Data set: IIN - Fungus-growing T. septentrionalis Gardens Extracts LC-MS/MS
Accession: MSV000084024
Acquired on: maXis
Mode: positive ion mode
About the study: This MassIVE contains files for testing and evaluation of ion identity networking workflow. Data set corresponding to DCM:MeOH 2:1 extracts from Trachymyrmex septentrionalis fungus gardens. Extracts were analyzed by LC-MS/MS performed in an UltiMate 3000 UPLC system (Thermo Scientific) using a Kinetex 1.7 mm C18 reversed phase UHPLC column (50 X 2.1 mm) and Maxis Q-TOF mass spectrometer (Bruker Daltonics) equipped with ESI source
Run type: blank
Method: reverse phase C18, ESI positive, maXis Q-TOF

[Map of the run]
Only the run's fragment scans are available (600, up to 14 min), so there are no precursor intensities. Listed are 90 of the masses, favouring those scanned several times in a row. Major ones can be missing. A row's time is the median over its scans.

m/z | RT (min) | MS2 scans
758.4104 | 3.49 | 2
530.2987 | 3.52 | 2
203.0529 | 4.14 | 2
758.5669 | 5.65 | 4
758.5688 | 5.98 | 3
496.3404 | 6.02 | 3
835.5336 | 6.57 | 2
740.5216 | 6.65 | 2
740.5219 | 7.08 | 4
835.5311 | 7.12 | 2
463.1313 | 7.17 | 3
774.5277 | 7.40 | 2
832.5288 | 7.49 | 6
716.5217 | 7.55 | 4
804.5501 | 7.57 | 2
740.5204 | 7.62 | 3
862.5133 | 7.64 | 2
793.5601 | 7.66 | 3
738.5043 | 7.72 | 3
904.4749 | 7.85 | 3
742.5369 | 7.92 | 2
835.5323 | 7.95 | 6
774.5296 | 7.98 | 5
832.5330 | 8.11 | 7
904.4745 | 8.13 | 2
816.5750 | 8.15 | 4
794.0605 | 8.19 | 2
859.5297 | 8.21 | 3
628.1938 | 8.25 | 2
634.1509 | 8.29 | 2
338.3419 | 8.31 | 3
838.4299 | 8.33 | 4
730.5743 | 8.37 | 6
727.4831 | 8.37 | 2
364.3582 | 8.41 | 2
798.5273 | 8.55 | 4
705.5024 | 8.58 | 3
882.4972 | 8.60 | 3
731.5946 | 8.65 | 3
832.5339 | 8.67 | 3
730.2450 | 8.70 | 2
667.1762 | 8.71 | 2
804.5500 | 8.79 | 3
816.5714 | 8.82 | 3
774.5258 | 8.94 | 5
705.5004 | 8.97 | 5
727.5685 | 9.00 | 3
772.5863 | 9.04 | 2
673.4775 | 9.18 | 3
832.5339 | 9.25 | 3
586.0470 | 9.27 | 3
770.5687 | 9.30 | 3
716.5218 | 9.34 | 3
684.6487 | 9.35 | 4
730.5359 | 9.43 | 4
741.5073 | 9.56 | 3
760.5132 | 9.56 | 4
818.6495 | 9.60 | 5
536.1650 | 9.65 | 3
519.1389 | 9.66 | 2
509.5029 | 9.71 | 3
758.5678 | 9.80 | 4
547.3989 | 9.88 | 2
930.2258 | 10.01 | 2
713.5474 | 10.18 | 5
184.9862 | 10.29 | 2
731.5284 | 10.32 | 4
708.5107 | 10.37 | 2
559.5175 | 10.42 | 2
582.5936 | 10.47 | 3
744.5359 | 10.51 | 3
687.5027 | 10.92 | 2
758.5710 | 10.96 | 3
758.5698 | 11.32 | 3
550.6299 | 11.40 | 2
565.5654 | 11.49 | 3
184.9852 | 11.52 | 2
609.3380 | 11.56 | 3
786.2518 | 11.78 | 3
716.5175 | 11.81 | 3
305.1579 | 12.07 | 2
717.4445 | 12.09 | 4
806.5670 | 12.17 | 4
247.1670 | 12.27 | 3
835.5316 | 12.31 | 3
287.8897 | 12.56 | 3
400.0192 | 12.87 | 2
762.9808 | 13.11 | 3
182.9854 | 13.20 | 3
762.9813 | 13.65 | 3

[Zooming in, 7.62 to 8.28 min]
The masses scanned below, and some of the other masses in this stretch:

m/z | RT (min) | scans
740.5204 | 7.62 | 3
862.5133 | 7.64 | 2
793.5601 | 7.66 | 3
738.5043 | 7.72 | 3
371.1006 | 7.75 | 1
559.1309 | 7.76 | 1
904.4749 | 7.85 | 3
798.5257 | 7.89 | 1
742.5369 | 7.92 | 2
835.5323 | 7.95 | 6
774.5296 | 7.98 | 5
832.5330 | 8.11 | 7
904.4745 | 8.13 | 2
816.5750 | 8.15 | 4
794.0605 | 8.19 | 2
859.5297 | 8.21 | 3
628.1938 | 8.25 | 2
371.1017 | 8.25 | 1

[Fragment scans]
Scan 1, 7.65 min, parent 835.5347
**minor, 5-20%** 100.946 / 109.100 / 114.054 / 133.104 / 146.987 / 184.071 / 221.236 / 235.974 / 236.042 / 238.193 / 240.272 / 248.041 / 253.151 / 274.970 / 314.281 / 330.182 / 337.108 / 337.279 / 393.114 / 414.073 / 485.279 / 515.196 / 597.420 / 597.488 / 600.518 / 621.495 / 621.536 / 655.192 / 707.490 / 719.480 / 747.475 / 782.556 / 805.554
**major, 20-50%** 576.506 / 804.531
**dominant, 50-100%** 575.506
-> Ion formula probably C48H76NaO10+. The call may need more than this one scan.
Peaks:
  575.506 C37H67O4+
  621.495 C34H69O9+
  719.480 C43H68NaO7+ (loss of C5H8O3)
  747.475 C44H68NaO8+ (loss of C4H8O2)
Possible structures for C24H38O5 [2M+Na]+ (probability):
  3-Dehydrocholic acid, CC(CCC(=O)O)C1CCC2C3C(O)CC4CC(=O)CCC4(C)C3CC(O)C12C, p=0.10
  something else, p=0.90

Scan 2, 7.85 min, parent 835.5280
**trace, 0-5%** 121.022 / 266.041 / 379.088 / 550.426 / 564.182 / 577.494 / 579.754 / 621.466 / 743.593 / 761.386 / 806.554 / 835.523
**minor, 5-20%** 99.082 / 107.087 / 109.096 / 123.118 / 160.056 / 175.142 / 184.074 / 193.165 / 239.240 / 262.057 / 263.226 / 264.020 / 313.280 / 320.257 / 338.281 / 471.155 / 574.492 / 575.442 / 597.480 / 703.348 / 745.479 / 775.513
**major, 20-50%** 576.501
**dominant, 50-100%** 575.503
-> Likely formula C43H79O13P ([M+H]+, ion C43H80O13P+). Class: Glycerophospholipids.
Peaks:
  99.082 C6H11O+
  123.118 C9H15+
  575.442 C32H64O6P+
  575.503 C37H67O4+
  597.480 C32H70O7P+
  621.466 C37H66O5P+
  775.513 C41H76O11P+ (loss of C2H4O2)
  835.523 precursor

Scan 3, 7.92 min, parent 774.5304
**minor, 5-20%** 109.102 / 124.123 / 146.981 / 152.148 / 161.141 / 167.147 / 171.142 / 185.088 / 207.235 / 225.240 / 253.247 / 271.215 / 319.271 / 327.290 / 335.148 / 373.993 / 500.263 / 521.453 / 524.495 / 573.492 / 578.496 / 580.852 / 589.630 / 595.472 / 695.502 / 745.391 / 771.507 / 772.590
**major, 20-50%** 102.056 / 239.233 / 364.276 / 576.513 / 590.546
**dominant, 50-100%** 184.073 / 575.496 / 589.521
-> Likely the lipid PS 35:2 (C41H76NO10P, [M+H]+).
Peaks:
  102.056 C4H8NO2+
  109.102 C8H13+
  184.073 C5H15NO4P+
  327.290 C20H39O3+
  500.263 C21H43NO10P+
  521.453 C33H61O4+
  589.521 C38H69O4+ (loss of C3H8NO6P)
  695.502 C40H72O7P+ (loss of CH5NO3)

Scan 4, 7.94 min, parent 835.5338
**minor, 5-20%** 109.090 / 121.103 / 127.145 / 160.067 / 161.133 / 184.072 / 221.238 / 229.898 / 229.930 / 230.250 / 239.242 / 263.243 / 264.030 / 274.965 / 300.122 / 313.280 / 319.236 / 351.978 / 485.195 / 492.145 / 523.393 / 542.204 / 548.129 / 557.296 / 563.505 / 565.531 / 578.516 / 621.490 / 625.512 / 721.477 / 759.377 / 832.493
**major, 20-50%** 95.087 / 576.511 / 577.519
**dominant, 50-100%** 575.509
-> Ion formula probably C43H80O13P+.
Peaks:
  95.087 C7H11+
  161.133 C12H17+
  523.393 C31H56O4P+
  563.505 C36H67O4+
  565.531 C40H69O+
  577.519 C37H69O4+

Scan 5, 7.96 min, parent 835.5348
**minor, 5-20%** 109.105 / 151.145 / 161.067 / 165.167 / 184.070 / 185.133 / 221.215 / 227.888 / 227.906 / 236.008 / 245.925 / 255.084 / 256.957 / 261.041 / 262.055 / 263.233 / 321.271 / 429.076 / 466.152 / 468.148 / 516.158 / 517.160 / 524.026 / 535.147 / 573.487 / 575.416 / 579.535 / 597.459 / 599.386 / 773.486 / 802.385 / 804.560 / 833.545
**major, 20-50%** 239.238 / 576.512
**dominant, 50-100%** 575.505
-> Likely formula C43H79O13P ([M+H]+, ion C43H80O13P+).
Peaks:
  185.133 C14H17+
  239.238 C16H31O+
  255.084 C12H15O6+
  261.041 C13H9O6+
  573.487 C37H65O4+
  575.416 C31H59O9+
  575.505 C37H67O4+
  579.535 C37H71O4+
  599.386 C29H60O10P+

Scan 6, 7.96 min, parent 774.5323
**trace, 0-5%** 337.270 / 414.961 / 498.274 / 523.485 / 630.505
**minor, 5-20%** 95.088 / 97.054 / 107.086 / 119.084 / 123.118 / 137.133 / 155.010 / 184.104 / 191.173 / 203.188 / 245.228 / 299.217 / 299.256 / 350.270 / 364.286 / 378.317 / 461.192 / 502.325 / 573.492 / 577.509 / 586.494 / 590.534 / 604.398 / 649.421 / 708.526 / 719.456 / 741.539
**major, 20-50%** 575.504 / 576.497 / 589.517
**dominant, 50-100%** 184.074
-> A weak lead: PS 35:2, C41H76NO10P, [M+H]+. A better scan would help confirm this.
Peaks:
  107.086 C8H11+
  123.118 C9H15+
  137.133 C10H17+
  155.010 C3H8O5P+
  245.228 C18H29+
  299.256 C18H35O3+
  350.270 C21H36NO3+
  364.286 C22H38NO3+
  378.317 C27H40N+
  461.192 C21H34O9P+
  523.485 C37H63O+
  575.504 C37H67O4+ (loss of C4H10NO6P)
  576.497 C36H66NO4+ (loss of C5H11O6P)
  586.494 C34H69NO4P+ (loss of C7H8O6)
  589.517 C38H69O4+ (loss of C3H8NO6P)
  590.534 C34H72NO6+ (loss of C7H5O4P)
  604.398 C31H59NO8P+ (loss of C10H18O2)

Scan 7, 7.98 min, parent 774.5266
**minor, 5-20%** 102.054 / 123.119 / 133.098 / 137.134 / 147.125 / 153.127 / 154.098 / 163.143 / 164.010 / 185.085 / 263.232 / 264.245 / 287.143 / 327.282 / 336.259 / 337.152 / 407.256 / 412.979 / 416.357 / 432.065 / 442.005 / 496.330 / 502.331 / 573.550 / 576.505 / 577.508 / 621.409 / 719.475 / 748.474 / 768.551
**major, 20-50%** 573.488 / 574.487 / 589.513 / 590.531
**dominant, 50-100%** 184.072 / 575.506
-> PS 35:2, C41H76NO10P, [M+H]+; phosphatidylserine by its class-specific fragments. Sum composition; the individual chains are not resolved.
Peaks:
  102.054 C4H8NO2+
  153.127 C10H17O+
  164.010 C4H7NO4P+
  287.143 C21H19O+
  496.330 C27H46NO7+
  502.331 C26H49NO6P+
  573.488 C37H65O4+
  621.409 C32H62O9P+ (loss of C9H15NO)

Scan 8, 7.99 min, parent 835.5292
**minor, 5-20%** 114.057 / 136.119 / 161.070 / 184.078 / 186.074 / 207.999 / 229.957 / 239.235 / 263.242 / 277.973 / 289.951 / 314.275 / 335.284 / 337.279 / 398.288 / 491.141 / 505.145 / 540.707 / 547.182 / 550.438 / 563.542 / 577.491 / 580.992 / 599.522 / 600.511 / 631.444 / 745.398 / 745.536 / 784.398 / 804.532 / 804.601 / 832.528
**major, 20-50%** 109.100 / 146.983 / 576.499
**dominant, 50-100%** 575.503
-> Likely the lipid PI 34:2 (C43H79O13P, [M+H]+).
Peaks:
  109.100 C8H13+
  146.983 C4H4O4P+
  239.235 C16H31O+
  563.542 C37H71O3+
  575.503 C37H67O4+
  599.522 C36H71O6+
  631.444 C34H63O10+
  745.536 C41H78O9P+ (loss of C2H2O4)

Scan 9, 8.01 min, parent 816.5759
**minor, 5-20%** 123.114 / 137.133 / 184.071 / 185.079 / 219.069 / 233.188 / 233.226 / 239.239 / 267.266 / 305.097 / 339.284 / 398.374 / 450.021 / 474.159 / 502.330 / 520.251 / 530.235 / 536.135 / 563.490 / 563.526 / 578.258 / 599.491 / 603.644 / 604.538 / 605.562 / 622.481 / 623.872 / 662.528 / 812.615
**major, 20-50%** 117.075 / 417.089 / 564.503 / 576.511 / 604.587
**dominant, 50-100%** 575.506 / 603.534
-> Likely the lipid PS 38:2 (C44H82NO10P, [M+H]+).
Peaks:
  137.133 C10H17+
  233.188 C16H25O+
  233.226 C17H29+
  267.266 C18H35O+
  502.330 C26H49NO6P+
  575.506 C37H67O4+
  603.534 C39H71O4+
  603.644 C42H83O+
  622.481 C33H69NO7P+ (loss of C11H14O3)
  662.528 C40H73NO4P+ (loss of C4H10O6)

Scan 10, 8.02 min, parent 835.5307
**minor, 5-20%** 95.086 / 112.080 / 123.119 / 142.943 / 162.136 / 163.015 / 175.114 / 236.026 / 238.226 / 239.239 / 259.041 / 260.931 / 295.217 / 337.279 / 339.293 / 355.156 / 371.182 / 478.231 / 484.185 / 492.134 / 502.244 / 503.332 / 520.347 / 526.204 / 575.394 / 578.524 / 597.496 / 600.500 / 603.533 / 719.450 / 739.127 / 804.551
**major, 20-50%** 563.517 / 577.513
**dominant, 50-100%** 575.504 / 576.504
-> Likely the lipid PI 34:2 (C43H79O13P, [M+H]+).
Peaks:
  95.086 C7H11+
  163.015 C5H8O4P+
  355.156 C21H23O5+
  503.332 C23H52O9P+
  575.394 C27H60O10P+
  575.504 C37H67O4+
  597.496 C36H70O4P+
  603.533 C39H71O4+
  719.450 C37H68O11P+ (loss of C6H12O2)

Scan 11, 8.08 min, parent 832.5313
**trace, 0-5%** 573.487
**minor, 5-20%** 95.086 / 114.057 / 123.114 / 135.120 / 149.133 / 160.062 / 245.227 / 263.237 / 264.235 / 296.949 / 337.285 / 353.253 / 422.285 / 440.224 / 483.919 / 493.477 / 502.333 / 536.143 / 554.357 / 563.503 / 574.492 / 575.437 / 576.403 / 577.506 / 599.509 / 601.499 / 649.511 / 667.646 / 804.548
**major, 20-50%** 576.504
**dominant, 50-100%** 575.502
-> By mass alone: 149.133 C11H17+, 95.086 C7H11+.

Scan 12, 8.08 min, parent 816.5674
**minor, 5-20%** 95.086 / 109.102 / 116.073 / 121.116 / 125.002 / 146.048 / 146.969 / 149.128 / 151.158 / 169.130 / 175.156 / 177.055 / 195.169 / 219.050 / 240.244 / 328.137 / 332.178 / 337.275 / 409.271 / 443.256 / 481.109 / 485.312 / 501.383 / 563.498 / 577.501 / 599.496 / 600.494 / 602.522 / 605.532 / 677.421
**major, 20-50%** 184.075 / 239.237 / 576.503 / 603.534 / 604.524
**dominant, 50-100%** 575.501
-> A weak lead: PS 38:2, C44H82NO10P, [M+H]+. A better scan would help confirm this.
Peaks:
  95.086 C7H11+
  109.102 C8H13+
  177.055 C10H9O3+
  184.075 C12H10NO+
  219.050 C8H11O7+
  239.237 C16H31O+
  337.275 C21H37O3+
  575.501 C37H67O4+
  577.501 C33H69O7+
  602.522 C35H73NO4P+
  603.534 C39H71O4+

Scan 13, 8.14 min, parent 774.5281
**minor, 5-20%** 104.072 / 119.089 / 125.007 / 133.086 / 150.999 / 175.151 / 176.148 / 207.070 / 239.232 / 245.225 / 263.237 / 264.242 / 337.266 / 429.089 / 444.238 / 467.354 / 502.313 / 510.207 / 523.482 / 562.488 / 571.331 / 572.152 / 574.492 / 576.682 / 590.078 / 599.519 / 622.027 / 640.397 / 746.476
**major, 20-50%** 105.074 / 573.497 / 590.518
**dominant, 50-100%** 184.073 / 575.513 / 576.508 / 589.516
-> PS 35:2, C41H76NO10P, [M+H]+; phosphatidylserine by its class-specific fragments. Only the total of carbons and double bonds is known.
Peaks:
  104.072 C4H10NO2+
  245.225 C18H29+
  263.237 C18H31O+
  444.238 C18H39NO9P+
  502.313 C22H49NO9P+
  573.497 C34H70O4P+
  574.492 C33H69NO4P+
  575.513 C34H72O4P+ (loss of C7H5NO6)
  576.508 C33H71NO4P+ (loss of C8H6O6)
  589.516 C38H69O4+ (loss of C3H8NO6P)

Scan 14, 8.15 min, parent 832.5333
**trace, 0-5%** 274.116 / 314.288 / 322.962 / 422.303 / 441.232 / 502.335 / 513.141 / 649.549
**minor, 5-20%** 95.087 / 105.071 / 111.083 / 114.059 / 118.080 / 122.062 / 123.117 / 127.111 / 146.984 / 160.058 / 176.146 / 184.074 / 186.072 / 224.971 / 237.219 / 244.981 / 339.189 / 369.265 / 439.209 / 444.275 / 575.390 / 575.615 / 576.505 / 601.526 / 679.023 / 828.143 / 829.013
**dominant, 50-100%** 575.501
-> By mass alone: 123.117 C9H15+, 105.071 C8H9+, 95.087 C7H11+.

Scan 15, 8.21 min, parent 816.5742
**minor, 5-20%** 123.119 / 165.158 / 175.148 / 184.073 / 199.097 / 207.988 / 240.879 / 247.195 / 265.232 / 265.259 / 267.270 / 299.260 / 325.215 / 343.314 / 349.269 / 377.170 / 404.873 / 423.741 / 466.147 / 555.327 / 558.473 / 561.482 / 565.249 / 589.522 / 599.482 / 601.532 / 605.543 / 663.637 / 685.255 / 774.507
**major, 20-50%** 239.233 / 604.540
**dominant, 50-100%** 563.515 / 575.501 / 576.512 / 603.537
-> A weak lead: PS 38:2, C44H82NO10P, [M+H]+.
Peaks:
  175.148 C13H19+
  184.073 C5H15NO4P+
  199.097 C10H15O4+
  267.270 C18H35O+
  377.170 C17H30O7P+
  555.327 C26H52O10P+
  558.473 C32H64NO6+
  563.515 C33H72O4P+
  575.501 C37H67O4+
  576.512 C33H71NO4P+
  599.482 C35H68O5P+
  603.537 C39H71O4+

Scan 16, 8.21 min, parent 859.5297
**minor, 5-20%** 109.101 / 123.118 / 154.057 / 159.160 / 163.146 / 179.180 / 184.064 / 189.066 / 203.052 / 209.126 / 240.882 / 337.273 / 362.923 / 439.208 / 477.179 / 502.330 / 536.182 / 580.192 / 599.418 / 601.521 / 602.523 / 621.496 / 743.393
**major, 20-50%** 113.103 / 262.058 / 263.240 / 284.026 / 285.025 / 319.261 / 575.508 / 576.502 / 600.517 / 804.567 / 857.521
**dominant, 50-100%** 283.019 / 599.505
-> By mass alone: 159.160 C7H19N4+, 123.118 C9H15+.

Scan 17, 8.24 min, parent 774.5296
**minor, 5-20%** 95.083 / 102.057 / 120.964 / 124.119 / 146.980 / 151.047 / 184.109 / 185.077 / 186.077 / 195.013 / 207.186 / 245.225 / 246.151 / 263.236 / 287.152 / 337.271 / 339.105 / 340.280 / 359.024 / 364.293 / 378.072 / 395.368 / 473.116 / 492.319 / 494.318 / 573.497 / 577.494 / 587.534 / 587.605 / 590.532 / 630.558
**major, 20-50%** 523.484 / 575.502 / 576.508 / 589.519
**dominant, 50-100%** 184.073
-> Likely the lipid PS 35:2 (C41H76NO10P, [M+H]+).
Peaks:
  184.073 C5H15NO4P+
  184.109 C6H19NO3P+
  245.225 C18H29+
  263.236 C18H31O+
  337.271 C21H37O3+
  395.368 C29H47+
  523.484 C37H63O+
  575.502 C37H67O4+ (loss of C4H10NO6P)
  576.508 C33H71NO4P+ (loss of C8H6O6)
  589.519 C38H69O4+ (loss of C3H8NO6P)

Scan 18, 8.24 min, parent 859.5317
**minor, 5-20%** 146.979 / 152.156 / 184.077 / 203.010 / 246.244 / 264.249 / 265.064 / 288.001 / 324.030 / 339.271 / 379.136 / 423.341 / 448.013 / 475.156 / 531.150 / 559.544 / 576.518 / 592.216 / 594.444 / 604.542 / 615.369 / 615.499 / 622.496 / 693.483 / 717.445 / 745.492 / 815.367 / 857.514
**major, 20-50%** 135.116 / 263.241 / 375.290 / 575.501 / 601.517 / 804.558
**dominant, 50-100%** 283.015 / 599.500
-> A weak lead: PI 36:4, C45H79O13P, [M+H]+.
Peaks:
  135.116 C10H15+
  203.010 C7H8O5P+
  283.015 C15H8O4P+
  375.290 C24H39O3+
  475.156 C17H32O13P+
  559.544 C38H71O2+
  575.501 C37H67O4+
  601.517 C39H69O4+
  615.499 C39H67O5+

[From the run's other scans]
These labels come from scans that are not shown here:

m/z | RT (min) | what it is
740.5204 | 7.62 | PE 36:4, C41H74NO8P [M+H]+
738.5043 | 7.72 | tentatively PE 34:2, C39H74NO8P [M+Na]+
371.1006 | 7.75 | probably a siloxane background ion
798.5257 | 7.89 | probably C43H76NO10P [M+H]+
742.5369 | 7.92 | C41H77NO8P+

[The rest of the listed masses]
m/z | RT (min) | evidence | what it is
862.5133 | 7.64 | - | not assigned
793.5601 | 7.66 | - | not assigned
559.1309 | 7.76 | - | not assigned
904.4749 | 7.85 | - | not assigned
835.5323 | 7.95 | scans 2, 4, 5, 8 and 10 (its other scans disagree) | likely PI 34:2, C43H79O13P [M+H]+
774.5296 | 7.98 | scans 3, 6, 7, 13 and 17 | likely PS 35:2, C41H76NO10P [M+H]+
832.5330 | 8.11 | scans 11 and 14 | not assigned
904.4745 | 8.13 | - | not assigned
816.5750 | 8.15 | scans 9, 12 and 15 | likely PS 38:2, C44H82NO10P [M+H]+
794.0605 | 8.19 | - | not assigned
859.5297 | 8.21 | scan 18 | tentatively PI 36:4, C45H79O13P [M+H]+
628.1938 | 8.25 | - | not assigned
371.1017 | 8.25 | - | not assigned